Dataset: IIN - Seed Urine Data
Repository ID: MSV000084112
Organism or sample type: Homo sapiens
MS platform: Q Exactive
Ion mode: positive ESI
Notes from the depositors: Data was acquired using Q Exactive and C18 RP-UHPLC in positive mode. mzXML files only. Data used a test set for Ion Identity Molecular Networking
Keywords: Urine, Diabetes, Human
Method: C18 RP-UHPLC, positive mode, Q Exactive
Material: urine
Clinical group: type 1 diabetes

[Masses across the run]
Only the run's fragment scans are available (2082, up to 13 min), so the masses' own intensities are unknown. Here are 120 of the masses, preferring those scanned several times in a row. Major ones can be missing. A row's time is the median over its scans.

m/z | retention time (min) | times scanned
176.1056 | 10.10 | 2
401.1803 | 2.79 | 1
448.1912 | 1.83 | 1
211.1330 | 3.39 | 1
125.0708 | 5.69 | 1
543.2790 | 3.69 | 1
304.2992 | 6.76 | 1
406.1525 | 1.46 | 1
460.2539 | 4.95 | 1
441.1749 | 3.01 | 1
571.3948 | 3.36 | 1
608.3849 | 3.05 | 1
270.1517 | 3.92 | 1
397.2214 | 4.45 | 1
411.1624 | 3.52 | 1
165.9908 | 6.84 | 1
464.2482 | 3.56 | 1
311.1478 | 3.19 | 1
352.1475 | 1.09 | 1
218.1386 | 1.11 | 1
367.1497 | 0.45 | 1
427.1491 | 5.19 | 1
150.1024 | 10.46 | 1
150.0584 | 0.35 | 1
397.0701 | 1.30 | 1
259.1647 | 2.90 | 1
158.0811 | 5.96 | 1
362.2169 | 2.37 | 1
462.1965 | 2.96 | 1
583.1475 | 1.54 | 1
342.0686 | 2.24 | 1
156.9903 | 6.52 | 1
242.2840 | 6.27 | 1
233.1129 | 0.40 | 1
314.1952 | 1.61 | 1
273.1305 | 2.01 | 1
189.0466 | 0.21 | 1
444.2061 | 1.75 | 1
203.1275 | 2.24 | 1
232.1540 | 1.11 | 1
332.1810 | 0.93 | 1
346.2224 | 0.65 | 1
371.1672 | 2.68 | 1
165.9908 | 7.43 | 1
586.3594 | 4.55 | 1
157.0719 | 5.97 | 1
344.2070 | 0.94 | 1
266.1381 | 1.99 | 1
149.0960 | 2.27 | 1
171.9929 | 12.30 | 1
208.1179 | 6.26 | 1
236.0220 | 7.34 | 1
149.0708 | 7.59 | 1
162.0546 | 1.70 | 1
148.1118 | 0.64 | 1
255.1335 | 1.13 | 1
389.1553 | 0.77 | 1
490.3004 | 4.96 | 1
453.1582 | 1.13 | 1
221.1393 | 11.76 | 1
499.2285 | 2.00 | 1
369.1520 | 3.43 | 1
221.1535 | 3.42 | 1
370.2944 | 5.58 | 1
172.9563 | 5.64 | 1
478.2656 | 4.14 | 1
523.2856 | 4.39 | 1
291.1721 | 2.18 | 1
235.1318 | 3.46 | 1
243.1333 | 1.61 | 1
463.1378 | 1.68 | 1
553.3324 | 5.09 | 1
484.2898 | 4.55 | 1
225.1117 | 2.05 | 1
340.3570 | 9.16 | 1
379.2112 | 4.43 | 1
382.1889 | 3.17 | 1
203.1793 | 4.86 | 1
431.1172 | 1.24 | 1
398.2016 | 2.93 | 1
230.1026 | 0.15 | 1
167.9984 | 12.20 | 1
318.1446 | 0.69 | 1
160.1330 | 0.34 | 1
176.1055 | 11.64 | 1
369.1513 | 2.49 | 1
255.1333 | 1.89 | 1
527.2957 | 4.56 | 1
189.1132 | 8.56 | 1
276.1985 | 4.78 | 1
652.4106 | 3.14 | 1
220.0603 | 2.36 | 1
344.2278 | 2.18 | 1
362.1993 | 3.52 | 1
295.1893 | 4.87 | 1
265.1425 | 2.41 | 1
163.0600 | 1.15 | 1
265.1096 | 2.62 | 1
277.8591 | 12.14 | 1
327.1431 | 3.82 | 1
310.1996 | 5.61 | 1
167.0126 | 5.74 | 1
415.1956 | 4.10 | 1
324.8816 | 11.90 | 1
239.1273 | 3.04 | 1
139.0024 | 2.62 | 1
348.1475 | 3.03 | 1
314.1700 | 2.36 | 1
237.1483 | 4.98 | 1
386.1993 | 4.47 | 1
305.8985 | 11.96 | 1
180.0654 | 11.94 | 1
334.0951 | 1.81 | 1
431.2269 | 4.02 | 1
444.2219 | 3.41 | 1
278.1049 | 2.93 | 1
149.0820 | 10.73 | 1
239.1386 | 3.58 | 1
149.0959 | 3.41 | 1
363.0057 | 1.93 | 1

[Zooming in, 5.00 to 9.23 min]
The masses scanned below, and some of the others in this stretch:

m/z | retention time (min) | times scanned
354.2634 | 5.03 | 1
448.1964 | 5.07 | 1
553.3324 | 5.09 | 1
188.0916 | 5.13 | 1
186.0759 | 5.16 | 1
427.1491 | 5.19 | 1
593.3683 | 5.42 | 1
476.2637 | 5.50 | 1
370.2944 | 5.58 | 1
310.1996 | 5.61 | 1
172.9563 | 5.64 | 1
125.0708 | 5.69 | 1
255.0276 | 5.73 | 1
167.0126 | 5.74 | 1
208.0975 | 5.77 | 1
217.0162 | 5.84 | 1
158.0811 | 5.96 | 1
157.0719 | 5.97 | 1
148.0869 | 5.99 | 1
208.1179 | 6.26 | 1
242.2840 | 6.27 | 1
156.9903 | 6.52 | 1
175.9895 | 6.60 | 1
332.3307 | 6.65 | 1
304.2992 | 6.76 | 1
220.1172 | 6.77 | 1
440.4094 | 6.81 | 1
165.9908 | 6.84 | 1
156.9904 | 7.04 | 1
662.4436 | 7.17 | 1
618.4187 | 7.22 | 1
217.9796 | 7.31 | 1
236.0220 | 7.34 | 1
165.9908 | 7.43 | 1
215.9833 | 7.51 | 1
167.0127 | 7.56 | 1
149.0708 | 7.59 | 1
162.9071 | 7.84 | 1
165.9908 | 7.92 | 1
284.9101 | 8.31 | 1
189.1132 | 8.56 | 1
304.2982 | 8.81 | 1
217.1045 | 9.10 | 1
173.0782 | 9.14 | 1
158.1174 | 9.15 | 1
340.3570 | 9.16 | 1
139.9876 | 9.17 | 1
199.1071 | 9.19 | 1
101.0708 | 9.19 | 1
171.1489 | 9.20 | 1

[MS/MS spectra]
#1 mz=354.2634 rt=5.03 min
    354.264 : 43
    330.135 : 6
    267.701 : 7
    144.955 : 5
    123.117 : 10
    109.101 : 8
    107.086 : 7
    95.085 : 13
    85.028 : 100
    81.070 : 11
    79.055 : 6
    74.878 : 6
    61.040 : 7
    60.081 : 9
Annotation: Composition C20H36NO4+; not identified further. Confidence 1.00.
Peak assignments: m/z 354.264 precursor; m/z 123.117 C9H15+; m/z 109.101 C8H13+; m/z 107.086 C8H11+; m/z 95.085 C7H11+; m/z 85.028 C4H5O2+; m/z 81.070 C6H9+; m/z 79.055 C6H7+; m/z 60.081 C3H10N+

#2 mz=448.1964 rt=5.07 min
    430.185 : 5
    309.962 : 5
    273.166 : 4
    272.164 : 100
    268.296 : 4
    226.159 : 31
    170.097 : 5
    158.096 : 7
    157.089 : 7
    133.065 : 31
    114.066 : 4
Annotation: Composition C23H30NO8+; not identified further. Confidence 0.90.
Peak assignments: m/z 430.185 C23H28NO7+ (H2O lost); m/z 272.164 C17H22NO2+; m/z 226.159 C16H20N+; m/z 170.097 C12H12N+; m/z 158.096 C11H12N+; m/z 133.065 C9H9O+
Candidates for C23H29NO8 [M+H]+, with the chance of each: 0.21 CN1CCC23CCCCC2C1C(=O)c1ccc(OC2OC(C(=O)O)C(O)C(O)C2O)cc13; 0.05 CNCCC(Oc1ccc(OC2OC(C(=O)O)C(O)C(O)C2O)cc1C)c1ccccc1; 0.74 none of these

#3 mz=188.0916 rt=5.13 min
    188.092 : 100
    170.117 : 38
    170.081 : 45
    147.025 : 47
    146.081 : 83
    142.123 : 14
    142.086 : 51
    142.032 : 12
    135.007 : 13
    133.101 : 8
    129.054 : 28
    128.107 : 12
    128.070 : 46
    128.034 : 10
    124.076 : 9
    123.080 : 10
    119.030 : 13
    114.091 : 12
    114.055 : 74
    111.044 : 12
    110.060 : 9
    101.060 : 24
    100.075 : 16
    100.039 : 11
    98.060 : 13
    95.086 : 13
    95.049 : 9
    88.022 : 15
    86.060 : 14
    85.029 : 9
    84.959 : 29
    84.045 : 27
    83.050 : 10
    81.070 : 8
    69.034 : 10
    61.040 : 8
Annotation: Likely formula C8H13NO4 ([M+H]+, ion C8H14NO4+). Confidence 0.79.
Peak assignments: m/z 188.092 precursor; m/z 170.081 C8H12NO3+ (H2O lost); m/z 146.081 C6H12NO3+ (C2H2O lost); m/z 142.086 C7H12NO2+ (CH2O2 lost); m/z 129.054 C6H9O3+ (C2H5NO lost); m/z 128.070 C6H10NO2+ (C2H4O2 lost); m/z 128.034 C5H6NO3+ (C3H8O lost); m/z 124.076 C7H10NO+ (CH2O2 + H2O lost); m/z 114.091 C6H12NO+ (C2H2O3 lost); m/z 114.055 C5H8NO2+ (C3H6O2 lost); m/z 111.044 C6H7O2+ (C2H7NO2 lost); m/z 110.060 C6H8NO+ (C2H6O3 lost); m/z 101.060 C5H9O2+ (C3H5NO2 lost); m/z 100.075 C5H10NO+ (C3H4O3 lost); m/z 100.039 C4H6NO2+ (C4H8O2 lost); m/z 98.060 C5H8NO+ (C3H6O3 lost); m/z 95.086 C7H11+ (CH3NO4 lost); m/z 95.049 C6H7O+ (C2H7NO3 lost); m/z 86.060 C4H8NO+; m/z 85.029 C4H5O2+; m/z 84.045 C4H6NO+; m/z 83.050 C5H7O+; m/z 81.070 C6H9+; m/z 69.034 C4H5O+

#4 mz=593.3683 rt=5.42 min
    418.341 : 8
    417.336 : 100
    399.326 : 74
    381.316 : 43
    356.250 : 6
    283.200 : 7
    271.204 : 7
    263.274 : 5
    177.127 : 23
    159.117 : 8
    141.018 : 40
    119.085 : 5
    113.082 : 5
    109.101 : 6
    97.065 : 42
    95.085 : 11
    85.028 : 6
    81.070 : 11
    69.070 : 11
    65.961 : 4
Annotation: Likely formula C33H52O9 ([M+H]+, ion C33H53O9+). Confidence 0.95. Likely class: Steroids and steroid derivatives.
Peak assignments: m/z 417.336 C27H45O3+; m/z 399.326 C27H43O2+; m/z 381.316 C27H41O+; m/z 263.274 C19H35+; m/z 177.127 C12H17O+; m/z 159.117 C12H15+; m/z 141.018 C6H5O4+; m/z 119.085 C9H11+; m/z 109.101 C8H13+; m/z 97.065 C6H9O+; m/z 95.085 C7H11+; m/z 85.028 C4H5O2+; m/z 81.070 C6H9+; m/z 69.070 C5H9+

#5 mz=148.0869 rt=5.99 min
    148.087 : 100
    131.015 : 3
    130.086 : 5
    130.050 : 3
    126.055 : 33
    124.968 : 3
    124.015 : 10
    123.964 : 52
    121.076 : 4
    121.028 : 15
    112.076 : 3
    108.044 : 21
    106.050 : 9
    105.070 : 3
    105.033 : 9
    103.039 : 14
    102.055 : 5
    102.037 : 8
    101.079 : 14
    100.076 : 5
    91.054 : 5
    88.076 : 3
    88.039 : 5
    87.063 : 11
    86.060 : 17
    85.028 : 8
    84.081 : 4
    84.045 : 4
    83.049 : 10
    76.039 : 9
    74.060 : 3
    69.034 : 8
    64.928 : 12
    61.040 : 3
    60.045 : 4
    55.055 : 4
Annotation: Best ion formula, uncertain: C8H10N3+. The call may need more than this one scan. Some main peaks are unassigned, so the spectrum may be mixed.

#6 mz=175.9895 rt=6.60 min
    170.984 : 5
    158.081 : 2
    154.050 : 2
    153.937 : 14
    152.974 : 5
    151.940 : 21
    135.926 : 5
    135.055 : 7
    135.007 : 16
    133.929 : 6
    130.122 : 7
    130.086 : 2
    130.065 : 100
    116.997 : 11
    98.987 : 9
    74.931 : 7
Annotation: Unknown.

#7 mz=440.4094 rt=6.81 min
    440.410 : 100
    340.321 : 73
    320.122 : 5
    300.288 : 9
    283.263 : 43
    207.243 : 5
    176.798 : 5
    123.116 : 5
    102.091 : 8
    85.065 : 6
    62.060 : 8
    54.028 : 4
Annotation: Likely formula C27H53NO3 ([M+H]+, ion C27H54NO3+). Confidence 0.97.
Peak assignments: m/z 440.410 precursor; m/z 340.321 C21H42NO2+; m/z 283.263 C18H35O2+; m/z 123.116 C9H15+; m/z 102.091 C5H12NO+; m/z 85.065 C5H9O+; m/z 62.060 C2H8NO+
Candidates for C27H53NO3 [M+H]+, with the chance of each: 0.20 CCCCCCCCCCCCCCCC(=O)OCCN1C(C)(C)CC(O)CC1(C)C (in silico); 0.80 none of these

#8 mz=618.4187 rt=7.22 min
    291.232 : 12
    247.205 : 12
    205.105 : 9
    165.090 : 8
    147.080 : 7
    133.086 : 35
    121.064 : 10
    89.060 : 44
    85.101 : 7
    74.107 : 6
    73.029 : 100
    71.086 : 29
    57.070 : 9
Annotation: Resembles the [M+NH4]+ spectrum of Nonoxynol-9 (CCCCCCCCCc1ccc(OCCOCCOCCOCCOCCOCCOCCOCCOCCO)cc1, m/z 634.4525); the precursor differs by -CH4. Ion C32H60NO10+, neutral C32H56O10. The link is tentative.
Peak assignments: m/z 291.232 C19H31O2+; m/z 247.205 C17H27O+; m/z 165.090 C10H13O2+; m/z 147.080 C10H11O+; m/z 133.086 C6H13O3+; m/z 121.064 C8H9O+; m/z 89.060 C4H9O2+; m/z 85.101 C6H13+; m/z 73.029 C3H5O2+; m/z 71.086 C5H11+; m/z 57.070 C4H9+

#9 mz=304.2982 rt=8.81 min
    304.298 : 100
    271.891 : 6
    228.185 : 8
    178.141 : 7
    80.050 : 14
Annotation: Composition C21H38N+; not identified further. This scan alone may not settle the call.

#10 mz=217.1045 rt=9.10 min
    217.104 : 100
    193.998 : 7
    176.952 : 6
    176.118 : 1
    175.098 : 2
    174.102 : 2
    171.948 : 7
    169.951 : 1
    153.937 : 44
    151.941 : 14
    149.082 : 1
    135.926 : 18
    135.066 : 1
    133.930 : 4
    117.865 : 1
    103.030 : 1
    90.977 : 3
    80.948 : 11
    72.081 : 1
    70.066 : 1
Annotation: Likely inorganic or metal-containing ion. Confidence 0.80.

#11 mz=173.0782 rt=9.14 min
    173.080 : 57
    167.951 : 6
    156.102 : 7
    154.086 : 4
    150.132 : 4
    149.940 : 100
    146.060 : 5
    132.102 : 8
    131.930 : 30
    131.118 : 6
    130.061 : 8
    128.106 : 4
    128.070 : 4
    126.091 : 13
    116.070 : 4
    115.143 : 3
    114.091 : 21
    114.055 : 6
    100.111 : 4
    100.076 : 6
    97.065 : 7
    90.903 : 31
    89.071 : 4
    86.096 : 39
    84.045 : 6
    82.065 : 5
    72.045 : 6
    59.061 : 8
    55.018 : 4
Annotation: Likely inorganic or metal-containing ion. This scan alone may not settle the call. Confidence 0.78.

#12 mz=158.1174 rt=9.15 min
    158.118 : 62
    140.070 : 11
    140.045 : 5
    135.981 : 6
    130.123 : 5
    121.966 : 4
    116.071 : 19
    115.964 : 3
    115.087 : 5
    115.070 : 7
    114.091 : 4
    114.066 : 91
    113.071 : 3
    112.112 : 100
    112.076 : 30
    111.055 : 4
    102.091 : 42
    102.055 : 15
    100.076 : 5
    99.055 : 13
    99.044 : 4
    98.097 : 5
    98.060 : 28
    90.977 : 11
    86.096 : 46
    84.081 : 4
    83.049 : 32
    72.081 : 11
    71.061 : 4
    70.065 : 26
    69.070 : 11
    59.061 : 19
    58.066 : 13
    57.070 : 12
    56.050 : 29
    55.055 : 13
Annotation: Likely formula C8H15NO2 ([M+H]+, ion C8H16NO2+). Confidence 0.89.
Peak assignments: m/z 158.118 precursor; m/z 130.123 C7H16NO+ (CO lost); m/z 116.071 C5H10NO2+ (C3H6 lost); m/z 112.112 C7H14N+ (CH2O2 lost); m/z 112.076 C6H10NO+ (C2H6O lost); m/z 102.091 C5H12NO+ (C3H4O lost); m/z 102.055 C4H8NO2+ (C4H8 lost); m/z 100.076 C5H10NO+ (C3H6O lost); m/z 99.044 C5H7O2+ (C3H9N lost); m/z 98.097 C6H12N+ (C2H4O2 lost); m/z 98.060 C5H8NO+ (C3H8O lost); m/z 86.096 C5H12N+ (C3H4O2 lost); m/z 83.049 C5H7O+ (C3H9NO lost); m/z 72.081 C4H10N+ (C4H6O2 lost); m/z 70.065 C4H8N+ (C4H8O2 lost); m/z 69.070 C5H9+ (C3H7NO2 lost); m/z 58.066 C3H8N+; m/z 57.070 C4H9+; m/z 56.050 C3H6N+; m/z 55.055 C4H7+

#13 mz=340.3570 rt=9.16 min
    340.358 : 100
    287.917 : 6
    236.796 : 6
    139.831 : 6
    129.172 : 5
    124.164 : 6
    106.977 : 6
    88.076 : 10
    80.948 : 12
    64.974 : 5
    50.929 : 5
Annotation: Composition C22H46NO+; not identified further. This scan alone may not settle the call.

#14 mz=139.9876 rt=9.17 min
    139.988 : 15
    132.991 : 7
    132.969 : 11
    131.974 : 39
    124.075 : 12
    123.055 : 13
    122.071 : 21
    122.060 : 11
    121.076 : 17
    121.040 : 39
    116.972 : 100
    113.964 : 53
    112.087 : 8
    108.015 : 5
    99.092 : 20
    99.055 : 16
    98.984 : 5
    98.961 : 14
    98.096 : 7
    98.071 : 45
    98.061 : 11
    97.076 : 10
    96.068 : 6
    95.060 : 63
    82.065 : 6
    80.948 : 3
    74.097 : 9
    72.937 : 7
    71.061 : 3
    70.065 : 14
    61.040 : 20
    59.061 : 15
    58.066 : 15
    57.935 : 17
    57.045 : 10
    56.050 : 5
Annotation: Likely inorganic or metal-containing ion. This scan alone may not settle the call. Confidence 0.78.

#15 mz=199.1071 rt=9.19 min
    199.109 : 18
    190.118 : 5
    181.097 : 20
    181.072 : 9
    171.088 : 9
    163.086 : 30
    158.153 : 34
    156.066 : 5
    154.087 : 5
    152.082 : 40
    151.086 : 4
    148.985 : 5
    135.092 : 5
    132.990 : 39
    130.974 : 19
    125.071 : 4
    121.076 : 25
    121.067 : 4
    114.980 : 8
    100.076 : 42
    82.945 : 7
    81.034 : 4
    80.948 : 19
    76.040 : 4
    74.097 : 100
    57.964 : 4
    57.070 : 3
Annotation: Likely formula C9H14N2O3 ([M+H]+, ion C9H15N2O3+). Confidence 0.72.
Peak assignments: m/z 199.109 precursor; m/z 181.097 C9H13N2O2+ (H2O lost); m/z 163.086 C9H11N2O+ (2 H2O lost); m/z 156.066 C7H10NO3+ (C2H5N lost); m/z 151.086 C8H11N2O+ (CH4O2 lost); m/z 135.092 C8H11N2+ (CH2O2 + H2O lost); m/z 125.071 C6H9N2O+ (C3H6O2 lost); m/z 121.076 C7H9N2+ (C2H6O3 lost); m/z 100.076 C5H10NO+ (C4H5NO2 lost); m/z 81.034 C5H5O+; m/z 74.097 C4H12N+
Candidates for C9H14N2O3 [M+H]+, with the chance of each: 0.49 2-Methyl-3-(2',3',4'-trihydroxybutyl)pyrazine, Cc1nccnc1CC(O)C(O)CO; 0.51 none of these

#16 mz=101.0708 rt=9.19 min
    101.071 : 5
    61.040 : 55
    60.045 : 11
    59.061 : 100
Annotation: Best ion formula, uncertain: C4H9N2O+. Confidence 0.80.
Peak assignments: m/z 101.071 precursor; m/z 60.045 C2H6NO+ (C2H3N lost); m/z 59.061 C2H7N2+ (C2H2O lost)

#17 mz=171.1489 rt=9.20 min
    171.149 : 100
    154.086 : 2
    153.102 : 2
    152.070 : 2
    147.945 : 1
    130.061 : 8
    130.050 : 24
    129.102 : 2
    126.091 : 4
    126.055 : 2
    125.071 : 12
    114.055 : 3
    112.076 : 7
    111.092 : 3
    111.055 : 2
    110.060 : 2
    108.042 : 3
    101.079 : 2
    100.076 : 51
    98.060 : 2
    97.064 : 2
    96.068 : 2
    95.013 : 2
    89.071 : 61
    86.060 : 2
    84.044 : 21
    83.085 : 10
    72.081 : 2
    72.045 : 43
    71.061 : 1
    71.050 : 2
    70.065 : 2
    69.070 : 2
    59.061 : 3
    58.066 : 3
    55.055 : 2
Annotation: Tentatively 3-Cyclohexyl-1,1-dimethylurea, CN(C)C(=O)NC1CCCCC1 or a related isomer (C9H18N2O, [M+H]+). Confidence 0.56.
Peak assignments: m/z 171.149 precursor; m/z 126.091 C7H12NO+ (C2H7N lost); m/z 112.076 C6H10NO+ (C3H9N lost); m/z 111.092 C6H11N2+ (C3H8O lost); m/z 100.076 C5H10NO+ (C4H9N lost); m/z 89.071 C3H9N2O+ (C6H10 lost); m/z 84.044 C4H6NO+ (C5H13N lost); m/z 83.085 C6H11+ (C3H8N2O lost); m/z 72.081 C4H10N+ (C5H9NO lost); m/z 72.045 C3H6NO+ (C6H13N lost); m/z 59.061 C2H7N2+; m/z 58.066 C3H8N+; m/z 55.055 C4H7+
Candidates for C9H18N2O [M+H]+, with the chance of each: 0.44 3-Cyclohexyl-1,1-dimethylurea, CN(C)C(=O)NC1CCCCC1; 0.56 none of these

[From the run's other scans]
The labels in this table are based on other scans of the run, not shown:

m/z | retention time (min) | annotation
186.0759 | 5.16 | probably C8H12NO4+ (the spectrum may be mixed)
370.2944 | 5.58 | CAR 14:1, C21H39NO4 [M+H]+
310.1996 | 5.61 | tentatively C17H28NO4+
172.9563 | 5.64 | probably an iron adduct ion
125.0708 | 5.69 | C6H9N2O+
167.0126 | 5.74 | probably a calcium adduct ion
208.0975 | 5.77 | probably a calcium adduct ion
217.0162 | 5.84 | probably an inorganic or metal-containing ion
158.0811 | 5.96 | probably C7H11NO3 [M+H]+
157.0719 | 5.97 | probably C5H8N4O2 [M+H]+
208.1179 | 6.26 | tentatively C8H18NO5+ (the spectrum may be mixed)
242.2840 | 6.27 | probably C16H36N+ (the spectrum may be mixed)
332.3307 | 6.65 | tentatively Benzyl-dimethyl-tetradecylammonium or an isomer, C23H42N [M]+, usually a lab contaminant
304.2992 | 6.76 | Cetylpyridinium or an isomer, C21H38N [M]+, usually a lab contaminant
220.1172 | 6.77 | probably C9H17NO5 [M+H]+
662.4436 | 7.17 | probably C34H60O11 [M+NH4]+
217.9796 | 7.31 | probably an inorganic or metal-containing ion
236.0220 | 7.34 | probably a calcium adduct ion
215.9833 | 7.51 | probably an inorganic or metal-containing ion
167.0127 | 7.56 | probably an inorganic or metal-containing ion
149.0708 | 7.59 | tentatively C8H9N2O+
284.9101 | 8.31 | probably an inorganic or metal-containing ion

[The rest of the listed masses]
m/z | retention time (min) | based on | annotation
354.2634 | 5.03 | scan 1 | C20H36NO4+
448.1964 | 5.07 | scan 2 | C23H30NO8+
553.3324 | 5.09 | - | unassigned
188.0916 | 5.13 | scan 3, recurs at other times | probably C8H13NO4 [M+H]+ (perhaps background, or a peak's tail)
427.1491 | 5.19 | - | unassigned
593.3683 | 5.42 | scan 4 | probably C33H52O9 [M+H]+
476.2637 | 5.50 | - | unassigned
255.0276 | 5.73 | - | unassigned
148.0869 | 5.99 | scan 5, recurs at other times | tentatively C8H10N3+ (the spectrum may be mixed) (perhaps background, or a peak's tail)
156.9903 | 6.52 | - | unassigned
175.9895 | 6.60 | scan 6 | unassigned
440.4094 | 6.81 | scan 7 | probably C27H53NO3 [M+H]+
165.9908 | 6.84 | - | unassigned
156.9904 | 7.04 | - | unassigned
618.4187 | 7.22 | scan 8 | probably C32H56O10 [M+NH4]+
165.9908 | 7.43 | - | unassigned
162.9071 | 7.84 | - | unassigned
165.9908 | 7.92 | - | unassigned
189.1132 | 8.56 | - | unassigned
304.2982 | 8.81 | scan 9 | probably C21H38N+
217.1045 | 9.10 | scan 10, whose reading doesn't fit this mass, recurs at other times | unassigned (perhaps background, or a peak's tail)
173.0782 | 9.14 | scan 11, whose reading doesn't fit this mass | unassigned
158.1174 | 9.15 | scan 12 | probably C8H15NO2 [M+H]+
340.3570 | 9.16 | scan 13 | probably C22H46NO+
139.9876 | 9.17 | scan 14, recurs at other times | probably an inorganic or metal-containing ion (perhaps background, or a peak's tail)
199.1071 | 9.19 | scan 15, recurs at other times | probably C9H14N2O3 [M+H]+ (perhaps background, or a peak's tail)
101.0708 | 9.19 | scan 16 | tentatively C4H9N2O+
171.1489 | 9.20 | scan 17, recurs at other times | tentatively 3-Cyclohexyl-1,1-dimethylurea or an isomer, C9H18N2O [M+H]+ (perhaps background, or a peak's tail)